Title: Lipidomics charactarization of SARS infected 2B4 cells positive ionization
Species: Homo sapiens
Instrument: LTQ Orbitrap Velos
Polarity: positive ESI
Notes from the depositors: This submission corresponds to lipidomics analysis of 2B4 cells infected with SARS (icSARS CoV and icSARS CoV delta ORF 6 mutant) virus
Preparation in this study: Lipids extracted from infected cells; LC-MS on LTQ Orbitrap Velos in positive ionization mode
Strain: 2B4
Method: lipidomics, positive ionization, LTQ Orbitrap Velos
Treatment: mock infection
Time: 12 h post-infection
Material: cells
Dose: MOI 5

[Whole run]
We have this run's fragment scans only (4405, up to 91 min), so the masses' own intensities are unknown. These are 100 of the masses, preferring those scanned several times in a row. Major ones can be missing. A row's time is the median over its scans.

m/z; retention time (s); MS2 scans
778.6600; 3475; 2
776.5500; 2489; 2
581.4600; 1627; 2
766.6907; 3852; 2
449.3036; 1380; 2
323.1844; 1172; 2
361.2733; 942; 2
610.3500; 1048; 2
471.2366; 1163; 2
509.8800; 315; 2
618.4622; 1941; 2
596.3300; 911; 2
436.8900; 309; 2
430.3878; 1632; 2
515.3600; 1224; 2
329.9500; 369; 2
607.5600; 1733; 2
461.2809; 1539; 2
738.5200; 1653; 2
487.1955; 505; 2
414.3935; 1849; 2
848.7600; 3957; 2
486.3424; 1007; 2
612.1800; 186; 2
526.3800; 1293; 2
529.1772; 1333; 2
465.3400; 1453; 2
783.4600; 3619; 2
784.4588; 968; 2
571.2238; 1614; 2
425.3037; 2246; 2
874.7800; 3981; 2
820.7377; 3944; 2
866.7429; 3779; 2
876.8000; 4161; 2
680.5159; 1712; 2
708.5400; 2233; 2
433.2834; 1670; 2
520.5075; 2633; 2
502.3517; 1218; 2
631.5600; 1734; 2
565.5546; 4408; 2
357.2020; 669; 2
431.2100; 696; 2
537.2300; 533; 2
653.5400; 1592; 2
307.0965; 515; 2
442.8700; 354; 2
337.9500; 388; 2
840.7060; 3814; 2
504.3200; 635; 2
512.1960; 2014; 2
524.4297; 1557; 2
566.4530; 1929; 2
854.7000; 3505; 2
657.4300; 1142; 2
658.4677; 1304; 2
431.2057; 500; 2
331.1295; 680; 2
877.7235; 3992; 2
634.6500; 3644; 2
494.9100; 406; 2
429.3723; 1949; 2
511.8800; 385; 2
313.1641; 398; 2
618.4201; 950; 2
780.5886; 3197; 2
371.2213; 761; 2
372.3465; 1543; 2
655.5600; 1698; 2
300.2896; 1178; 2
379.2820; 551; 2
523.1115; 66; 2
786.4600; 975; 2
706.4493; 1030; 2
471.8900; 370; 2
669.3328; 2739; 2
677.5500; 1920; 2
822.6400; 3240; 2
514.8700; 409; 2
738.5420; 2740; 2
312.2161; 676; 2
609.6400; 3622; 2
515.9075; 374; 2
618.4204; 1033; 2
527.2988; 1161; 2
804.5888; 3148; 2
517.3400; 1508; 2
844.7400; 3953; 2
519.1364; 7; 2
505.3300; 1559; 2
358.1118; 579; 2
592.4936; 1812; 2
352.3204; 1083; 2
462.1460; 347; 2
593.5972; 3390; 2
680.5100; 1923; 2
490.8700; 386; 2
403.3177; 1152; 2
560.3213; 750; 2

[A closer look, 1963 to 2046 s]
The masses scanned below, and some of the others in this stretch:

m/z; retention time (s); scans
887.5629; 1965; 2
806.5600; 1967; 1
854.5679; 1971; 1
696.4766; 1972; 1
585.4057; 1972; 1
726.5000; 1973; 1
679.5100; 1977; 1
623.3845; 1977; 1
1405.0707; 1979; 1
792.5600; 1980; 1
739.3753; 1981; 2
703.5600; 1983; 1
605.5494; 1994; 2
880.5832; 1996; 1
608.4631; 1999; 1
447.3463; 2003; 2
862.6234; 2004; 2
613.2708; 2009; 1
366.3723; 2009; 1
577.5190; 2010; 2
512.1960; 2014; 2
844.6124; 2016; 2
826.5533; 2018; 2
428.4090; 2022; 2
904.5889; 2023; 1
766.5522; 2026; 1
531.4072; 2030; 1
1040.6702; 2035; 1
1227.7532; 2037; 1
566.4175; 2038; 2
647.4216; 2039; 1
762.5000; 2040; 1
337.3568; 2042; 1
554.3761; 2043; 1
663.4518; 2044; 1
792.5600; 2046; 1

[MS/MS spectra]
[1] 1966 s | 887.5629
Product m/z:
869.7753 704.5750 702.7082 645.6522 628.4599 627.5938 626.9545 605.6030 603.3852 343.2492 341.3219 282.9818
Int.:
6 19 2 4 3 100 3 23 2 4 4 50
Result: C45H85NaO13P+; most likely C45H85O13P as [M+Na]+. No structure assigned. Likely class: Glycerophospholipids. A better scan would help confirm this.
Peak formulas, by exact mass: 282.9818 = C5H9NaO10P+; 605.6030 = C44H77+

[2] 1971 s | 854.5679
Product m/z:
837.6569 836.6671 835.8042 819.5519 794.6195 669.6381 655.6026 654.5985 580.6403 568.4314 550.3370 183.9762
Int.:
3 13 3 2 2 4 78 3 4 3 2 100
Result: Ion formula probably C50H81NO8P+. A better scan would help confirm this.

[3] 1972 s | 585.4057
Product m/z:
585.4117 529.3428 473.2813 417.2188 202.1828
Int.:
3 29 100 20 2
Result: Ion formula probably C36H58O4P+.
Peak formulas, by exact mass: 417.2188 = C24H34O4P+; 473.2813 = C28H42O4P+; 529.3428 = C32H50O4P+ loss of C4H8; 585.4117 = precursor

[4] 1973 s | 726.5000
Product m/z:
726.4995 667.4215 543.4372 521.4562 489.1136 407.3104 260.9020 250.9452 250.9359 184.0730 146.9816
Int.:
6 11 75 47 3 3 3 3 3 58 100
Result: C38H74NNaO8P+; most likely C38H74NO8P as [M+Na]+. No structure assigned.
Peak formulas, by exact mass: 146.9816 = C2H5NaO4P+; 521.4562 = C33H61O4+; 543.4372 = C33H60NaO4+; 726.4995 = precursor

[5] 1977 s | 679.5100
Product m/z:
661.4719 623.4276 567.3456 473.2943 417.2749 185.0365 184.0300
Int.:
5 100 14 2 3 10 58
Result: Ion formula probably C36H73NO8P+. The selected precursor is its M+1 isotope peak.

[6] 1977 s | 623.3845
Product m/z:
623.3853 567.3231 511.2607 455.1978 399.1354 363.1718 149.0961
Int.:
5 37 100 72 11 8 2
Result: Ranked ion formulas (unconfirmed): C38H56O5P+ 0.37. Neutral losses: C4H8 to 567.3231.

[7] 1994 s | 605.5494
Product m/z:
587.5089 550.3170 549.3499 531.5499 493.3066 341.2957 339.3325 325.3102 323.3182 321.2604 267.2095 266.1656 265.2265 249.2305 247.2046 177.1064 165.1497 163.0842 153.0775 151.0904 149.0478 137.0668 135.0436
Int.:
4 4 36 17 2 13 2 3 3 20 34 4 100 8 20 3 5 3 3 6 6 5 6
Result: Ion formula C39H73O4+; adduct and structure open. A better scan would help confirm this.

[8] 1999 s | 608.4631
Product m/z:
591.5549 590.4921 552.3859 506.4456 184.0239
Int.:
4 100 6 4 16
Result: Ion formula C32H67NO7P+; adduct and structure open. A better scan would help confirm this. Some main peaks are unassigned, so the spectrum may be mixed.

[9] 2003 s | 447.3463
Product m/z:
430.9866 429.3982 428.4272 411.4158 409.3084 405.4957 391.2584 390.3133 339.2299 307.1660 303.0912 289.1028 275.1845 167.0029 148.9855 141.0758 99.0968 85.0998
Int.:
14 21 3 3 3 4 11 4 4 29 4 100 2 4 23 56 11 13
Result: Ion formula probably C28H47O4+. Some main peaks are unassigned, so the spectrum may be mixed.

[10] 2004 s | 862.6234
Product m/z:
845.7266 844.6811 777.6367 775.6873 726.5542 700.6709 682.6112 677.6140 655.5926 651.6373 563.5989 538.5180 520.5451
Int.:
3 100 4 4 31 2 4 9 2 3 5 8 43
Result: Ion formula probably C46H88NO13+. A better scan would help confirm this. Some main peaks are unassigned, so the spectrum may be mixed.

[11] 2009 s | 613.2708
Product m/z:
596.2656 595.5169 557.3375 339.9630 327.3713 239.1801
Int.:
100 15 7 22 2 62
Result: Ranked ion formulas (unconfirmed): C26H45O16+ 0.17.

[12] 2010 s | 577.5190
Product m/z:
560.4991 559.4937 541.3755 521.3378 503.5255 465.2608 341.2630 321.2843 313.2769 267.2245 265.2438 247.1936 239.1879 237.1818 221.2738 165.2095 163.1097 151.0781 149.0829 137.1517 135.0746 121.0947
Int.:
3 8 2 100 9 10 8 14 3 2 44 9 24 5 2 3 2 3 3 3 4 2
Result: Ion formula C37H69O4+; adduct and structure open. A better scan would help confirm this. Some main peaks are unassigned, so the spectrum may be mixed.

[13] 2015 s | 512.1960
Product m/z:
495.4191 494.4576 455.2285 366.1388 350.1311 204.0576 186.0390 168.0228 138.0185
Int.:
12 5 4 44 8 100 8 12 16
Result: [M+H-H2O]+ of C20H35NO15; a weak lead is globo-H, CC(=O)NC1C(O)OC(CO)C(O)C1OC1OC(CO)C(O)C(O)C1OC1OC(C)C(O)C(O)C1O or something close to it. A better scan would help confirm this.
Possible structures for C20H35NO15 [M+H-H2O]+ (probability): globo-H, CC(=O)NC1C(O)OC(CO)C(O)C1OC1OC(CO)C(O)C(O)C1OC1OC(C)C(O)C(O)C1O (28%); Glycan Le-X Trisaccharide, CC(=O)NC1C(O)OC(CO)C(OC2OC(CO)C(O)C(O)C2O)C1OC1OC(C)C(O)C(O)C1O (7%); Glycan Le-A Trisaccharide, CC(=O)NC1C(O)OC(CO)C(OC2OC(C)C(O)C(O)C2O)C1OC1OC(CO)C(O)C(O)C1O (5%); not listed (60%)
Peak formulas, by exact mass: 138.0185 = C6H4NO3+; 186.0390 = C7H8NO5+; 204.0576 = C15H8O+•; 366.1388 = C14H24NO10+

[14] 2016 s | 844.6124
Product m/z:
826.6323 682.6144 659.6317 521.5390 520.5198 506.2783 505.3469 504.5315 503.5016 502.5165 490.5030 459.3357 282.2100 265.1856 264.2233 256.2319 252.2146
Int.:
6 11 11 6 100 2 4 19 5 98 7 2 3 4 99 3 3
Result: Ion formula C46H86NO12+; adduct and structure open. A better scan would help confirm this.

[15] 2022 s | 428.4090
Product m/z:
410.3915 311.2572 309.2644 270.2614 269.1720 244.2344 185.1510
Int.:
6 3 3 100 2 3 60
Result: Ion formula probably C26H54NO3+. A better scan would help confirm this. Some main peaks are unassigned, so the spectrum may be mixed.

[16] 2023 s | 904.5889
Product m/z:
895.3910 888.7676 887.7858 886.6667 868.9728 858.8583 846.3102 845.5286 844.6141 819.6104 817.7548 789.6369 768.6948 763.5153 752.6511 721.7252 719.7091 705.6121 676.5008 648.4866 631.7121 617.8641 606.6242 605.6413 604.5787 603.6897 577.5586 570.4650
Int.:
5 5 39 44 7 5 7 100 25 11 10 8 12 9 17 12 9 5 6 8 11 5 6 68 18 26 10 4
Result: Ion formula probably C47H87NO13P+. Some main peaks are unassigned, so the spectrum may be mixed.

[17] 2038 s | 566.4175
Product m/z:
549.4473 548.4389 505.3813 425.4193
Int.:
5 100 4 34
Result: Ion formula C29H61NO7P+; adduct and structure open. A better scan would help confirm this. Some main peaks are unassigned, so the spectrum may be mixed.

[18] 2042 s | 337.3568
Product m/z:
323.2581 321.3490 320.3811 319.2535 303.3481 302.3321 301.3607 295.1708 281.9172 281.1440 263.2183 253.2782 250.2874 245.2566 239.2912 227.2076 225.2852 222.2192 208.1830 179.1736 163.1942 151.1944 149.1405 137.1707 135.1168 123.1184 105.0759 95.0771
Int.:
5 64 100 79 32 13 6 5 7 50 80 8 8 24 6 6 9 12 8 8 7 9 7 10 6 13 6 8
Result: Ion formula probably C22H45N2+. A better scan would help confirm this. Some main peaks are unassigned, so the spectrum may be mixed.

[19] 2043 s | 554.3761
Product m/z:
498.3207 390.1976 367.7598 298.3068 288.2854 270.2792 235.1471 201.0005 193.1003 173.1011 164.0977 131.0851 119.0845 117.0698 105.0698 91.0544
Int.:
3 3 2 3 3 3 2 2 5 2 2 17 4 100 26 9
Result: Low-mass fragments fit 131.0851 C10H11+, 117.0698 C9H9+, 105.0698 C8H9+, 91.0544 C7H7+.

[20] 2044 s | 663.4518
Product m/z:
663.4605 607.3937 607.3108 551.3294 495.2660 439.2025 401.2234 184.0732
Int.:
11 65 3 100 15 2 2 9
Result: Likely Tris(2,4-di-tert-butylphenyl)phosphate, CC(C)(C)c1ccc(OP(=O)(Oc2ccc(C(C)(C)C)cc2C(C)(C)C)Oc2ccc(C(C)(C)C)cc2C(C)(C)C)c(C(C)(C)C)c1 or a close isomer (C42H63O4P, [M+H]+). Likely class: Organic phosphoric acids and derivatives.
Possible structures for C42H63O4P [M+H]+ (probability): Tris(2,4-di-tert-butylphenyl)phosphate, CC(C)(C)c1ccc(OP(=O)(Oc2ccc(C(C)(C)C)cc2C(C)(C)C)Oc2ccc(C(C)(C)C)cc2C(C)(C)C)c(C(C)(C)C)c1 (38%); not listed (62%)
Peak formulas, by exact mass: 495.2660 = C30H40O4P+; 551.3294 = C34H48O4P+; 663.4605 = precursor

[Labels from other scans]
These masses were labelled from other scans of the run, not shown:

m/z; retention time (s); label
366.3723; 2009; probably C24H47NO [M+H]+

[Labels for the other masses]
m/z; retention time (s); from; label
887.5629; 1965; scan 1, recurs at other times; probably C45H85O13P [M+Na]+ (perhaps background, or a peak's tail)
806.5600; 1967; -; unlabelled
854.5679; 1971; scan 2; tentatively C50H81NO8P+
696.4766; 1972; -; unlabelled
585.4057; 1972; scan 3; tentatively C36H58O4P+
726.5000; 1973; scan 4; probably C38H74NO8P [M+Na]+
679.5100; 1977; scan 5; perhaps an isotope peak of C36H73NO8P+
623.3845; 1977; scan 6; unlabelled
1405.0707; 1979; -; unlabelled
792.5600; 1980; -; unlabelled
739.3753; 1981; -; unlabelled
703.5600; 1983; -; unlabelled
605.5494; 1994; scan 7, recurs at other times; probably C39H73O4+ (perhaps background, or a peak's tail)
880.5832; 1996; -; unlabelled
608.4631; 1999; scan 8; probably C32H67NO7P+ (the spectrum may be mixed)
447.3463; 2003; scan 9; tentatively C28H47O4+ (the spectrum may be mixed)
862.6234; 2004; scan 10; tentatively C46H88NO13+ (the spectrum may be mixed)
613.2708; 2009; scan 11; unlabelled
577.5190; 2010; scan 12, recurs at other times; probably C37H69O4+ (the spectrum may be mixed) (perhaps background, or a peak's tail)
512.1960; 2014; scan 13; tentatively globo-H or an isomer, C20H35NO15 [M+H-H2O]+
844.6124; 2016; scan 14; probably C46H86NO12+
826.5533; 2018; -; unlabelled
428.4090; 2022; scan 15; tentatively C26H54NO3+ (the spectrum may be mixed)
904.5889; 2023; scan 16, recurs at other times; tentatively C47H87NO13P+ (the spectrum may be mixed) (perhaps background, or a peak's tail)
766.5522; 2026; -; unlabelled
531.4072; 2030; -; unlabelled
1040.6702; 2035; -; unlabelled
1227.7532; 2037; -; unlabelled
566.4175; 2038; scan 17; probably C29H61NO7P+ (the spectrum may be mixed)
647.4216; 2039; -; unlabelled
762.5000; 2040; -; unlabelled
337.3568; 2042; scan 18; tentatively C22H45N2+ (the spectrum may be mixed)
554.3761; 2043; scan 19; unlabelled
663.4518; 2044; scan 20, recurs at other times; likely Tris(2,4-di-tert-butylphenyl)phosphate or an isomer, C42H63O4P [M+H]+, usually a lab contaminant (perhaps background, or a peak's tail)
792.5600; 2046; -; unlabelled